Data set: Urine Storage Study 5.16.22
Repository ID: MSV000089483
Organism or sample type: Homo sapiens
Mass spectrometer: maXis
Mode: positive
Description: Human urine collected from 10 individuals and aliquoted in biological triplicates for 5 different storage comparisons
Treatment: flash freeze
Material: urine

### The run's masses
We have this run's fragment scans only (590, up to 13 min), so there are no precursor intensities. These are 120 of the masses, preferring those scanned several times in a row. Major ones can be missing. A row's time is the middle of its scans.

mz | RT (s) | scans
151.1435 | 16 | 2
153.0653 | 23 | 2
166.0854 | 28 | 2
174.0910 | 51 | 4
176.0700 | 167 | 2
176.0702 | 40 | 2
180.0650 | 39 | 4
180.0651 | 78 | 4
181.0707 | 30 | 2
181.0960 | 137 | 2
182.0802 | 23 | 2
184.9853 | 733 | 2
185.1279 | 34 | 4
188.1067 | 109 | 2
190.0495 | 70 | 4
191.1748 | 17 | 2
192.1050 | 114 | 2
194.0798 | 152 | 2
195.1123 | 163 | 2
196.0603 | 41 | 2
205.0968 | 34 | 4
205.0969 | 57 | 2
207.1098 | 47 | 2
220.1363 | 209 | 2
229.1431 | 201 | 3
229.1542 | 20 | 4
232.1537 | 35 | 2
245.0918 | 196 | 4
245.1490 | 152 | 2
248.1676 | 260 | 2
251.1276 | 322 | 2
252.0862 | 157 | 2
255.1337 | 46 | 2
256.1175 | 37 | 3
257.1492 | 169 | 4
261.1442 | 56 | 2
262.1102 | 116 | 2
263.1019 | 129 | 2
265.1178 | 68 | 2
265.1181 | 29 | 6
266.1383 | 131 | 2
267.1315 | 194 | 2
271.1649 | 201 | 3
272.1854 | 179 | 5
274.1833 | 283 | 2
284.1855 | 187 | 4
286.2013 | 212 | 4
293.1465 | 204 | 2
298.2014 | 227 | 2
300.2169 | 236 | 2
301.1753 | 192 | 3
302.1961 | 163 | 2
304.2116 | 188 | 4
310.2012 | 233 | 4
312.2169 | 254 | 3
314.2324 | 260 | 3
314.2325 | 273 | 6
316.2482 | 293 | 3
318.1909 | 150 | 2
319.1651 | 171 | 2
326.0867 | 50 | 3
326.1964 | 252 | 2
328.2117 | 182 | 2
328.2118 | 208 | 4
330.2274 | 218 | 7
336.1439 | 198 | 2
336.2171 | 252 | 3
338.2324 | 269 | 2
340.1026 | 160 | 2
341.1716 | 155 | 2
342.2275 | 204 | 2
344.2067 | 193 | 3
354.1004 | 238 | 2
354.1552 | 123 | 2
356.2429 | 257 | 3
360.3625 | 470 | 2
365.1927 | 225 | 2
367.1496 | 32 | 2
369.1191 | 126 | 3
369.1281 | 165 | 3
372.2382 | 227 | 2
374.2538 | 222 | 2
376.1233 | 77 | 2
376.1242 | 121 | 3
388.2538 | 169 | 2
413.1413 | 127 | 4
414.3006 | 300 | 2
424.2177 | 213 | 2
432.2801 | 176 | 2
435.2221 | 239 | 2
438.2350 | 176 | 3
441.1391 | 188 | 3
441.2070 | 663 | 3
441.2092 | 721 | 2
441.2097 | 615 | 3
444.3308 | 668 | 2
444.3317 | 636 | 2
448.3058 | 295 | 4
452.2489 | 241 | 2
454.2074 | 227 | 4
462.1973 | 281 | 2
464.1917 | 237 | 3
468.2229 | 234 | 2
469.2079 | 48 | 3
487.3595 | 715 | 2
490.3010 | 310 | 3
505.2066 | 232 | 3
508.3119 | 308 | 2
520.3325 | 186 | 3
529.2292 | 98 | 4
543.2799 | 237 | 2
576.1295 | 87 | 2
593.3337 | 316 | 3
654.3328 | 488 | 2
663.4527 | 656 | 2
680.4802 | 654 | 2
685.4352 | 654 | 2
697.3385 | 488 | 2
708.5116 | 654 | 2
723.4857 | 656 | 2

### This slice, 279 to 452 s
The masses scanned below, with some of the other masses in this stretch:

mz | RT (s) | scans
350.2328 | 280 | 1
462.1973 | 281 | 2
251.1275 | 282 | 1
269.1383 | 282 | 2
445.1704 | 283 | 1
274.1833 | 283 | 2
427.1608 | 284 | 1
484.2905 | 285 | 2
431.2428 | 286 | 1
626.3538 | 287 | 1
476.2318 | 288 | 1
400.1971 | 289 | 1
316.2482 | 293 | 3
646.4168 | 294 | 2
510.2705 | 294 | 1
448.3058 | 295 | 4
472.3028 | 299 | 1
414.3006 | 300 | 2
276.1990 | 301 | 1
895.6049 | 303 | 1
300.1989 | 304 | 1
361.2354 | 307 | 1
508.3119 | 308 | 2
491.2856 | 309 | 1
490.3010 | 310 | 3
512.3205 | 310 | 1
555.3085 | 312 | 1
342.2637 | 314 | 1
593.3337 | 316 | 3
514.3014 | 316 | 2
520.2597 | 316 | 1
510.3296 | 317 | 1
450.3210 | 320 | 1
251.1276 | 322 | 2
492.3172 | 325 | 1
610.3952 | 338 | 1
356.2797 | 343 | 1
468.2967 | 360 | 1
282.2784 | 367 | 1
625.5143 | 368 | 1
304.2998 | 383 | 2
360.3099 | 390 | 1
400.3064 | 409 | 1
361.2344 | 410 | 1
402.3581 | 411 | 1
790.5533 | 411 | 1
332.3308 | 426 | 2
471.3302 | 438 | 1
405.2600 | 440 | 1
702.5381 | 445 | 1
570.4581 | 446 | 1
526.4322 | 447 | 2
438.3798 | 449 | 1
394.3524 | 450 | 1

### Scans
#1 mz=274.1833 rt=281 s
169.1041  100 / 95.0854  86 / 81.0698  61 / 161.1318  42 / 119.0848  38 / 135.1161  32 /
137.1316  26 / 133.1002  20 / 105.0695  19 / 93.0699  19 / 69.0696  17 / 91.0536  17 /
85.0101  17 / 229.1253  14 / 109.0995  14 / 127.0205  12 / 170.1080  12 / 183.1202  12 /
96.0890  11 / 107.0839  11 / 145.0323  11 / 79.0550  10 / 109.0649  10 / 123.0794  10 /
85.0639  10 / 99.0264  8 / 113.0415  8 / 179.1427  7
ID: Ion formula probably C14H28NO2S+.
Fragment ions: 229.1253 C12H21O2S+ (C2H7N lost); 183.1202 C11H19S+ (C3H9NO2 lost); 179.1427 C12H19O+; 169.1041 C10H17S+; 161.1318 C12H17+; 137.1316 C10H17+; 135.1161 C10H15+; 133.1002 C10H13+; 127.0205 C6H7OS+; 123.0794 C8H11O+; 119.0848 C9H11+; 113.0415 C6H9S+; 109.0649 C7H9O+; 105.0695 C8H9+; 99.0264 C5H7S+; 95.0854 C7H11+; 93.0699 C7H9+; 91.0536 C7H7+; 85.0639 C5H9O+; 85.0101 C4H5S+; 81.0698 C6H9+; 69.0696 C5H9+

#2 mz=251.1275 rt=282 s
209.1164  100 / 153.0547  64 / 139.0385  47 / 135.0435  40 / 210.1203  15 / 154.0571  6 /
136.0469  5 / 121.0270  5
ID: C14H19O4+; most likely C14H18O4 as [M+H]+. No structure assigned.
Fragment ions: 209.1164 C12H17O3+ (C2H2O lost); 153.0547 C8H9O3+ (C6H10O lost); 139.0385 C7H7O3+; 135.0435 C8H7O2+; 121.0270 C7H5O2+

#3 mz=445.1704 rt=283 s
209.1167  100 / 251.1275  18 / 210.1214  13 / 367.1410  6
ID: C20H29O11+; most likely C20H28O11 as [M+H]+. No structure assigned.
Fragment ions: 251.1275 C14H19O4+; 209.1167 C12H17O3+
Chance of each structure for C20H28O11 [M+H]+: CCCCCc1oc(CCC(=O)OC2OC(C(=O)O)C(O)C(O)C2O)c(C(=O)O)c1C (in silico) 11%; other 89%

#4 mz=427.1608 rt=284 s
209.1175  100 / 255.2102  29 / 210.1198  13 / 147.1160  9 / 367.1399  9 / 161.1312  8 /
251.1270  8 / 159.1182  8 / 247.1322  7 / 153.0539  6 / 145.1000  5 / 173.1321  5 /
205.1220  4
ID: Ion formula C20H27O10+; adduct and structure open.

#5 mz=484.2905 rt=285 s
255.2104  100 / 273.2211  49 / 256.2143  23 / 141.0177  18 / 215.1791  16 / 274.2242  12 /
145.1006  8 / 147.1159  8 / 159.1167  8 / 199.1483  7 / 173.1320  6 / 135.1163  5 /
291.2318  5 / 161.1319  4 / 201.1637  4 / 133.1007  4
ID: Likely Androsterone glucuronide, CC12CCC3C(CCC4CC(OC5OC(C(=O)O)C(O)C(O)C5O)CCC43C)C1CCC2=O or a close isomer (C25H38O8, [M+NH4]+). Class: Steroids and steroid derivatives.
Fragment ions: 291.2318 C19H31O2+; 273.2211 C19H29O+; 255.2104 C19H27+; 215.1791 C16H23+; 201.1637 C15H21+; 199.1483 C15H19+; 173.1320 C13H17+; 161.1319 C12H17+; 159.1167 C12H15+; 147.1159 C11H15+; 145.1006 C11H13+; 141.0177 C6H5O4+; 135.1163 C10H15+; 133.1007 C10H13+

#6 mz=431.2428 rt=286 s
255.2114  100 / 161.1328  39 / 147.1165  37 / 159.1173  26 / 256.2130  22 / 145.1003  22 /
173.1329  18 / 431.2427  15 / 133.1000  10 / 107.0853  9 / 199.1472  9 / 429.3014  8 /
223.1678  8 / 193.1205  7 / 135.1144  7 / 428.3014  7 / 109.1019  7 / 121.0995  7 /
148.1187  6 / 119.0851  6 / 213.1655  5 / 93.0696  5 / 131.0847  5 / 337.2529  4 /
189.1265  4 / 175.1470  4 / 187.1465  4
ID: Comes out with scan 5, and together they fit one molecule, C25H38O8, as [M+NH4]+ there and [M+H-2H2O]+ here. The ion is then C25H35O6+.

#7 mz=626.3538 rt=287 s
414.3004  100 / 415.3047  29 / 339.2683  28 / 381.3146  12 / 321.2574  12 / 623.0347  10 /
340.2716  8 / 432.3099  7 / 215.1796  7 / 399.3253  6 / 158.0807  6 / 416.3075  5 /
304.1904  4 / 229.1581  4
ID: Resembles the [M+H]+ spectrum of a known compound (CC(CCC(=O)O)C1CCC2C3CCC4CC(OC5OC(C(=O)O)C(O)C(O)C5O)CCC4(C)C3CC(O)C12C, m/z 569.3320); the precursor differs by +C2H3NO. (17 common, 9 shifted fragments) That gives C32H51NO11 ([M+H]+). The scaffold is a hypothesis.
Fragment ions: 414.3004 C26H40NO3+; 339.2683 C24H35O+; 321.2574 C24H33+; 304.1904 C18H26NO3+; 229.1581 C16H21O+; 215.1796 C16H23+

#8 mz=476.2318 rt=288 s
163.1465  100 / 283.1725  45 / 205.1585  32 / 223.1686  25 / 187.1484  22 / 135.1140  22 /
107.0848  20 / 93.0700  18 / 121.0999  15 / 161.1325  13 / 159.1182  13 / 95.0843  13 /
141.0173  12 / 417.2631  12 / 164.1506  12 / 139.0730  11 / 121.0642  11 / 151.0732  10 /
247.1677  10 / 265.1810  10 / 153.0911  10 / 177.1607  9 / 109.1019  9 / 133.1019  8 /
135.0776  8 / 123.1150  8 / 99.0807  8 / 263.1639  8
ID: Small ions: 161.1325 C12H17+, 153.0911 C9H13O2+, 121.0999 C9H13+, 121.0642 C8H9O+, 107.0848 C8H11+, 99.0807 C6H11O+, 93.0700 C7H9+.

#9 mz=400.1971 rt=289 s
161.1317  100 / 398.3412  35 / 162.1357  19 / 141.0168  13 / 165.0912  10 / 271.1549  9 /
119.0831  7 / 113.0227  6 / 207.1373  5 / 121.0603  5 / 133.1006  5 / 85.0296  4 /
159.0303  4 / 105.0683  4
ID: Small ions: 161.1317 C12H17+, 113.0227 C5H5O3+.

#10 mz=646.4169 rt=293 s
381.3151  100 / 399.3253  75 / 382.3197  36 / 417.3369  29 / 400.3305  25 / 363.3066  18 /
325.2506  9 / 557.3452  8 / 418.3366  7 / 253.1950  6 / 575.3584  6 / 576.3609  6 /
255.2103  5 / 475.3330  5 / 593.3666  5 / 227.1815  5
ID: Ion formula C33H60NO11+; adduct and structure open.

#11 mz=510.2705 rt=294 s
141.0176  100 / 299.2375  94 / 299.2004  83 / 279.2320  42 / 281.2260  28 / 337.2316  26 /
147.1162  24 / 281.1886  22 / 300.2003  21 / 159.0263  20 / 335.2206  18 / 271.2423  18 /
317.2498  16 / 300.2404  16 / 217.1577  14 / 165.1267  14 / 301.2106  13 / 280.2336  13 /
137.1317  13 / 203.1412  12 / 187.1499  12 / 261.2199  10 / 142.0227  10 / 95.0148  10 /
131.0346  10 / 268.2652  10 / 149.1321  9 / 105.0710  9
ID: Ion formula probably C26H40NO9+. A better scan would help confirm this.
Fragment ions: 335.2206 C20H31O4+; 299.2004 C20H27O2+; 281.2260 C21H29+; 281.1886 C20H25O+; 279.2320 C18H31O2+; 271.2423 C20H31+; 261.2199 C18H29O+; 217.1577 C15H21O+; 165.1267 C11H17O+; 149.1321 C11H17+; 147.1162 C11H15+; 141.0176 C6H5O4+; 137.1317 C10H17+

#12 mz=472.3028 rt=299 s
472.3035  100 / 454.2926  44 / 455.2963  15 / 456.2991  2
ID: C26H43NNaO5+; most likely C26H43NO5 as [M+Na]+. No structure assigned. Class: Steroids and steroid derivatives. A better scan would help confirm this.
Fragment ions: 472.3035 C26H43NNaO5+ (precursor); 454.2926 C26H41NNaO4+ (H2O lost)
Chance of each structure for C26H43NO5 [M+Na]+: Glycohyodeoxycholic acid, CC(CCC(=O)NCC(=O)O)C1CCC2C3CC(O)C4CC(O)CCC4(C)C3CCC12C 8%; Glycoursodeoxycholic acid, CC(CCC(=O)NCC(=O)O)C1CCC2C3C(O)CC4CC(O)CCC4(C)C3CCC12C 5%; glycodeoxycholic acid, CC(CCC(=O)NCC(=O)O)C1CCC2C3CCC4CC(O)CCC4(C)C3CC(O)C12C 3%; other 84%

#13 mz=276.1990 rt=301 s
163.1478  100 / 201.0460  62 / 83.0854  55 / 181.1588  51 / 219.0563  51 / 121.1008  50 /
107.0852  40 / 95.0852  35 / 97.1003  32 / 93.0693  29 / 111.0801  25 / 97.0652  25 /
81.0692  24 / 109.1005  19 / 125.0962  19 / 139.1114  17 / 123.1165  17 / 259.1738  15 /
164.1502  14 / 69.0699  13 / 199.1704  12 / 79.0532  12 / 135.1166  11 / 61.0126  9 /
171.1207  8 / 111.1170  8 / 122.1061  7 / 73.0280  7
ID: Small ions: 111.1170 C8H15+, 97.1003 C7H13+, 83.0854 C6H11+, 73.0280 C3H5O2+, 69.0699 C5H9+.

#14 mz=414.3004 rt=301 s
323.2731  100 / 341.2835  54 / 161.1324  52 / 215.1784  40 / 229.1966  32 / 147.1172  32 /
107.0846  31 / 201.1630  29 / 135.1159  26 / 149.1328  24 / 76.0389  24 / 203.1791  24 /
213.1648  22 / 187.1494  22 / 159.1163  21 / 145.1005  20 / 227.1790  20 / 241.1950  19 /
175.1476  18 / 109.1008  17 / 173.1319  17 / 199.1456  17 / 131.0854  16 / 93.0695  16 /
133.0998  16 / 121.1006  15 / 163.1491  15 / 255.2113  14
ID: Ion formula C26H40NO3+; adduct and structure open. Class: Steroids and steroid derivatives. A better scan would help confirm this.
Fragment ions: 341.2835 C24H37O+ (C2H3NO2 lost); 323.2731 C24H35+ (C2H5NO3 lost); 241.1950 C18H25+; 227.1790 C17H23+; 215.1784 C16H23+; 203.1791 C15H23+; 201.1630 C15H21+; 175.1476 C13H19+; 173.1319 C13H17+; 161.1324 C12H17+; 159.1163 C12H15+; 149.1328 C11H17+; 147.1172 C11H15+; 145.1005 C11H13+; 135.1159 C10H15+; 133.0998 C10H13+; 131.0854 C10H11+; 121.1006 C9H13+; 109.1008 C8H13+; 107.0846 C8H11+; 93.0695 C7H9+; 76.0389 C2H6NO2+

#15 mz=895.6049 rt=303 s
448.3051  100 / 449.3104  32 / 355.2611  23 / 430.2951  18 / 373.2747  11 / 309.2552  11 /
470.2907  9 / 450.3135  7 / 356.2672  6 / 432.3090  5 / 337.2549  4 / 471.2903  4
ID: Ion formula probably C52H83N2O10+.
Fragment ions: 471.2903 C20H43N2O10+; 448.3051 C26H42NO5+; 432.3090 C26H42NO4+; 430.2951 C26H40NO4+; 373.2747 C27H35N+•; 355.2611 C24H35O2+; 309.2552 C23H33+

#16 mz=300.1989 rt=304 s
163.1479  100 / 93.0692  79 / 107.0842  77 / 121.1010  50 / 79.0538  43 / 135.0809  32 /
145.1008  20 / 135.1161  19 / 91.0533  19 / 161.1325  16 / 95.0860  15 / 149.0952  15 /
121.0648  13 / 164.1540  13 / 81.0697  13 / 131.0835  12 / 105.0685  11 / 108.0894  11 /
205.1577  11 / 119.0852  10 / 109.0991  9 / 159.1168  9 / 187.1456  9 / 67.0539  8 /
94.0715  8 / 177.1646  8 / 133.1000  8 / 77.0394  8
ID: Ion formula probably C16H30NO2S+.
Fragment ions: 205.1577 C14H21O+; 163.1479 C12H19+; 161.1325 C12H17+; 159.1168 C12H15+; 149.0952 C10H13O+; 145.1008 C11H13+; 135.1161 C10H15+; 135.0809 C9H11O+; 133.1000 C10H13+; 121.1010 C9H13+; 121.0648 C8H9O+; 119.0852 C9H11+; 107.0842 C8H11+; 105.0685 C8H9+; 95.0860 C7H11+; 93.0692 C7H9+; 91.0533 C7H7+; 81.0697 C6H9+; 79.0538 C6H7+; 67.0539 C5H7+

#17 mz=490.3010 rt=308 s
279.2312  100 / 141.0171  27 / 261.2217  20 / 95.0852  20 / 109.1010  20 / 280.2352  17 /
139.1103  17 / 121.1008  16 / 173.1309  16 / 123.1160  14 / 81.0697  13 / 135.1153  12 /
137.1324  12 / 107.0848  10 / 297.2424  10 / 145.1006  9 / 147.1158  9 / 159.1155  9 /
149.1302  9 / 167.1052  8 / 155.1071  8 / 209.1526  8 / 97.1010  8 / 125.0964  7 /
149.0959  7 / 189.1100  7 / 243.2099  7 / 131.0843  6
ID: C24H44NO9+; most likely C24H40O9 as [M+NH4]+. No structure assigned. Class: Fatty Acyls.
Fragment ions: 297.2424 C18H33O3+; 279.2312 C18H31O2+; 243.2099 C18H27+; 209.1526 C13H21O2+; 173.1309 C13H17+; 167.1052 C10H15O2+; 159.1155 C12H15+; 149.0959 C10H13O+; 147.1158 C11H15+; 145.1006 C11H13+; 141.0171 C6H5O4+; 139.1103 C9H15O+; 137.1324 C10H17+; 135.1153 C10H15+; 131.0843 C10H11+; 125.0964 C8H13O+; 123.1160 C9H15+; 121.1008 C9H13+; 109.1010 C8H13+; 107.0848 C8H11+; 97.1010 C7H13+; 95.0852 C7H11+; 81.0697 C6H9+

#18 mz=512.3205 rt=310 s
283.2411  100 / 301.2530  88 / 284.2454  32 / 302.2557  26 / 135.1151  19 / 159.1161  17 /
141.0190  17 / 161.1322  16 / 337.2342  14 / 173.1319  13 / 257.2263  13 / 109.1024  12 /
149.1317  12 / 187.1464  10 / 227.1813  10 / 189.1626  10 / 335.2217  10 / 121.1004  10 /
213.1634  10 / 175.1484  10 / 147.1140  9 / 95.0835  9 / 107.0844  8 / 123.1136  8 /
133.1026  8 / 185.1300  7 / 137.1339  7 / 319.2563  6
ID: Ion formula probably C27H46NO8+. This ion alone may not settle the call.

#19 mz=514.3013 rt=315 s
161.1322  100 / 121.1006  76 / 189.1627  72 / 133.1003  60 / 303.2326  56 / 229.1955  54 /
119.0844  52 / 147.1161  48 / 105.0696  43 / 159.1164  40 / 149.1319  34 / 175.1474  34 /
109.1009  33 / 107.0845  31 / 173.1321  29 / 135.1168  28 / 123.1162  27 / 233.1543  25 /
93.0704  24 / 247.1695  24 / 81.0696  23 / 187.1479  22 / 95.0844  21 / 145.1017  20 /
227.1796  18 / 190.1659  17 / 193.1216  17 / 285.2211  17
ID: Small ions: 173.1321 C13H17+, 161.1322 C12H17+, 159.1164 C12H15+, 149.1319 C11H17+, 147.1161 C11H15+, 135.1168 C10H15+, 133.1003 C10H13+, 123.1162 C9H15+, 121.1006 C9H13+, 119.0844 C9H11+, 109.1009 C8H13+, 107.0845 C8H11+, 105.0696 C8H9+, 95.0844 C7H11+, 81.0696 C6H9+.

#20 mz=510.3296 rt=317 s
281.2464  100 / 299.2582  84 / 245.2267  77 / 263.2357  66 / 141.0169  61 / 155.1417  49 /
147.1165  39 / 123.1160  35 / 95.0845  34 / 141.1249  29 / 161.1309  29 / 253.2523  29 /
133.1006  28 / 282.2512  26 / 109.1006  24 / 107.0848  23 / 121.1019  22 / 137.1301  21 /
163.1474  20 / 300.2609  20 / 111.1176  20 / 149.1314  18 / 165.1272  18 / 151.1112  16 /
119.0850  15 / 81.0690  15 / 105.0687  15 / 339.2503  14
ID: C24H48NO10+; most likely C24H44O10 as [M+NH4]+. No structure assigned.
Fragment ions: 299.2582 C18H35O3+; 281.2464 C18H33O2+; 263.2357 C18H31O+; 253.2523 C17H33O+; 165.1272 C11H17O+; 163.1474 C12H19+; 161.1309 C12H17+; 155.1417 C10H19O+; 151.1112 C10H15O+; 149.1314 C11H17+; 147.1165 C11H15+; 141.0169 C6H5O4+; 133.1006 C10H13+; 123.1160 C9H15+; 119.0850 C9H11+; 109.1006 C8H13+; 107.0848 C8H11+; 105.0687 C8H9+; 95.0845 C7H11+; 81.0690 C6H9+

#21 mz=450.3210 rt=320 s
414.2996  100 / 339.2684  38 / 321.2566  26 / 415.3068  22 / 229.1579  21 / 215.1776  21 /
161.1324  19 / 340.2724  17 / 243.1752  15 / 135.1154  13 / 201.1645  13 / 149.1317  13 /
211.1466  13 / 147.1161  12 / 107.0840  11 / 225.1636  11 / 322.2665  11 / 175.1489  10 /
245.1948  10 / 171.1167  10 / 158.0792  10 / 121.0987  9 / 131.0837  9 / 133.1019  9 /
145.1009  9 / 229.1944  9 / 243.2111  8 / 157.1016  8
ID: Formula C26H43NO5, ion [M+H]+. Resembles glycodeoxycholic acid (CC(CCC(=O)NCC(=O)O)C1CCC2C3CCC4CC(O)CCC4(C)C3CC(O)C12C) but not peak for peak; possibly an isomer.
Fragment ions: 415.3068 C26H41NO3+•; 414.2996 C26H40NO3+ (2 H2O lost); 339.2684 C24H35O+; 321.2566 C24H33+; 229.1944 C17H25+; 229.1579 C16H21O+; 225.1636 C17H21+; 215.1776 C16H23+; 211.1466 C16H19+; 161.1324 C12H17+; 149.1317 C11H17+; 147.1161 C11H15+; 145.1009 C11H13+; 135.1154 C10H15+

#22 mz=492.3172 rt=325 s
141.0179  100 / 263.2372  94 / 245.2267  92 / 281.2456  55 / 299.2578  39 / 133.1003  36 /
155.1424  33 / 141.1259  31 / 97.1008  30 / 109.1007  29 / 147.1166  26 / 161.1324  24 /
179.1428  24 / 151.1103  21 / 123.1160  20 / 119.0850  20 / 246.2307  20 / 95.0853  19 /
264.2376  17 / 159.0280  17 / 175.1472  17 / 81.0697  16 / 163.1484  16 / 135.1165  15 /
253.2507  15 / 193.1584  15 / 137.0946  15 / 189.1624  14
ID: C24H46NO9+; most likely C24H42O9 as [M+NH4]+. No structure assigned. Class: Fatty Acyls.
Fragment ions: 299.2578 C18H35O3+; 281.2456 C18H33O2+; 263.2372 C18H31O+; 253.2507 C17H33O+; 193.1584 C13H21O+; 189.1624 C14H21+; 179.1428 C12H19O+; 175.1472 C13H19+; 163.1484 C12H19+; 161.1324 C12H17+; 159.0280 C6H7O5+; 155.1424 C10H19O+; 151.1103 C10H15O+; 147.1166 C11H15+; 141.1259 C9H17O+; 141.0179 C6H5O4+; 137.0946 C9H13O+; 135.1165 C10H15+; 133.1003 C10H13+; 123.1160 C9H15+; 119.0850 C9H11+; 109.1007 C8H13+; 97.1008 C7H13+; 95.0853 C7H11+; 81.0697 C6H9+
Chance of each structure for C24H42O9 [M+NH4]+: CCCCCCC(CC=CCCCCCCCC(=O)O)OC1OC(C(=O)O)C(O)C(O)C1O (in silico) 8%; CCCCCCCCC=CC(CCCCCCC(=O)O)OC1OC(C(=O)O)C(O)C(O)C1O (in silico) 3%; other 89%

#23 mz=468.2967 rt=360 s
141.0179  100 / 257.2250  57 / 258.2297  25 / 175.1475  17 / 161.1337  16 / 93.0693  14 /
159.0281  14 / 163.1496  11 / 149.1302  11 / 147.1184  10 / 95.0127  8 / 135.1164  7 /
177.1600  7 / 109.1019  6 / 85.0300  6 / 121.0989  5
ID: C25H42NO7+; most likely C25H38O7 as [M+NH4]+. No structure assigned.
Fragment ions: 257.2250 C19H29+; 175.1475 C13H19+; 159.0281 C6H7O5+; 141.0179 C6H5O4+; 135.1164 C10H15+; 95.0127 C5H3O2+; 93.0693 C7H9+
Chance of each structure for C25H38O7 [M+NH4]+: CC12C=CCC1C1CCC3CC(OC4OC(C(=O)O)C(O)C(O)C4O)CCC3(C)C1CC2 25%; other 75%

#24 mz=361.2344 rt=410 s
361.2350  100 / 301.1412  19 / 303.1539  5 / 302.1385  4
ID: Ion formula probably C20H34NaO4+. A better scan would help confirm this.

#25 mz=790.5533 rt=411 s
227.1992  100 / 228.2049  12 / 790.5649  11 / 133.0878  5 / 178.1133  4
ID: Likely CCCCCCCCCCCC(=O)OCCOCCOCCOCCOCCOCCOCCOCCOCCOCCOCCOCCOCCO or a close isomer (C38H76O15, [M+NH4]+).
Fragment ions: 227.1992 C14H27O2+

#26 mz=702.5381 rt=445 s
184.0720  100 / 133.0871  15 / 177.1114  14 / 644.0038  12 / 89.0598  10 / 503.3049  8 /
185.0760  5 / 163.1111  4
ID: Precursor ion composition C39H77NO7P+; no structure assigned.
Fragment ions: 184.0720 C5H15NO4P+; 163.1111 C11H15O+

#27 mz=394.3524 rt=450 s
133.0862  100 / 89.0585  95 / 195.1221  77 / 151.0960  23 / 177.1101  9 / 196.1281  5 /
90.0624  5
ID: C21H48NO5+; most likely C21H44O5 as [M+NH4]+. No structure assigned. Class: Organooxygen compounds.
Fragment ions: 195.1221 C8H19O5+; 151.0960 C6H15O4+
Chance of each structure for C21H44O5 [M+NH4]+: 2-[2-[2-(2-tridecoxyethoxy)ethoxy]ethoxy]ethanol, CCCCCCCCCCCCCOCCOCCOCCOCCO 13%; 2-[2-[2-(2-tridecan-7-yloxyethoxy)ethoxy]ethoxy]ethanol, CCCCCCC(CCCCCC)OCCOCCOCCOCCO 6%; CCCCCCCCCCCC(C)OCCOCCOCCOCCO (in silico) 4%; other 77%

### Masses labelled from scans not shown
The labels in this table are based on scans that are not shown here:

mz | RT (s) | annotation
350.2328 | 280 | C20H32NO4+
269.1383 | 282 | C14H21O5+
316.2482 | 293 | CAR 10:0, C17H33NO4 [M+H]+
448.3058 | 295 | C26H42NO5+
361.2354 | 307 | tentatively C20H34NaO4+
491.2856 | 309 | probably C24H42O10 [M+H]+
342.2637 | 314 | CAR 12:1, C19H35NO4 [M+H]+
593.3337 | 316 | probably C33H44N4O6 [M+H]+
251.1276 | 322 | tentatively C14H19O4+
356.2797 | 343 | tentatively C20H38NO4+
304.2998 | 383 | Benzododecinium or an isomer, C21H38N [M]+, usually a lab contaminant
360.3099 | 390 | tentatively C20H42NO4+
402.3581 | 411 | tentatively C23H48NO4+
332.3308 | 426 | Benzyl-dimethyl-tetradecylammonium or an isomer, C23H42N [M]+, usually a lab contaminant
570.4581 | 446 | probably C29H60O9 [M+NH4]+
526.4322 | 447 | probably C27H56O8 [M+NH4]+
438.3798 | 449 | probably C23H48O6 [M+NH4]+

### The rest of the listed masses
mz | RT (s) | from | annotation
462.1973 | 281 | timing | probably [M+NH4]+ of the molecule that gives 445.1704 (C20H28O11)
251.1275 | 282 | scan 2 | probably C14H18O4 [M+H]+
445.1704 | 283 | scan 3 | probably C20H28O11 [M+H]+
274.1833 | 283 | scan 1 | tentatively C14H28NO2S+
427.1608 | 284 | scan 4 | probably C20H27O10+
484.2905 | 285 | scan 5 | likely Androsterone glucuronide or an isomer, C25H38O8 [M+NH4]+
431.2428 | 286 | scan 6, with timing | probably [M+H-2H2O]+ of the molecule that gives 484.2905 (likely Androsterone glucuronide or an isomer)
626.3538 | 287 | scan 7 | probably C32H51NO11 [M+H]+
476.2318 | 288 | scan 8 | no label
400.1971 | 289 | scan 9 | no label
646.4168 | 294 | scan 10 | probably C33H60NO11+
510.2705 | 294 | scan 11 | tentatively C26H40NO9+
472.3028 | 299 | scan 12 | probably C26H43NO5 [M+Na]+
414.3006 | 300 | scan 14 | probably C26H40NO3+
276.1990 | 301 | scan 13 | no label
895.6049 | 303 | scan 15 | tentatively C52H83N2O10+
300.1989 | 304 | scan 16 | tentatively C16H30NO2S+
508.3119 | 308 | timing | probably [M+NH4]+ of the molecule that gives 491.2856 (C24H42O10)
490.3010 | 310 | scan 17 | probably C24H40O9 [M+NH4]+
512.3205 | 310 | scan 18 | tentatively C27H46NO8+
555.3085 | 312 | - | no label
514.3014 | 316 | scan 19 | no label
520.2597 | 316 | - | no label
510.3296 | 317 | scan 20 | probably C24H44O10 [M+NH4]+
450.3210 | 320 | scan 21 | tentatively glycodeoxycholic acid or an isomer, C26H43NO5 [M+H]+
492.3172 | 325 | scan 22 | probably C24H42O9 [M+NH4]+
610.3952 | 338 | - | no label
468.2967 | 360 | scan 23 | probably C25H38O7 [M+NH4]+
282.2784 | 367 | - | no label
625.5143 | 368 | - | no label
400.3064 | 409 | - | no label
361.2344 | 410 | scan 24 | tentatively C20H34NaO4+
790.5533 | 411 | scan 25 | likely CCCCCCCCCCCC(=O)OCCOCCOCCOCCOCCOCCOCCOCCOCCOCCOCCOCCOCCO or an isomer, C38H76O15 [M+NH4]+, usually a lab contaminant
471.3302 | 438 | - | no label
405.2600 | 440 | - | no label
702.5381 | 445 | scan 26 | C39H77NO7P+
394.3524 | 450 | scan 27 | probably C21H44O5 [M+NH4]+

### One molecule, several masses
- At 283 s, 2 masses probably come from one molecule, C20H28O11: 445.1704 [M+H]+ and 462.1973 [M+NH4]+.
- At 285 s, 2 masses probably come from one molecule, likely Androsterone glucuronide or an isomer (C25H38O8): 484.2905 [M+NH4]+ and 431.2428 [M+H-2H2O]+.
- At 309 s, 2 masses probably come from one molecule, C24H42O10: 491.2856 [M+H]+ and 508.3119 [M+NH4]+.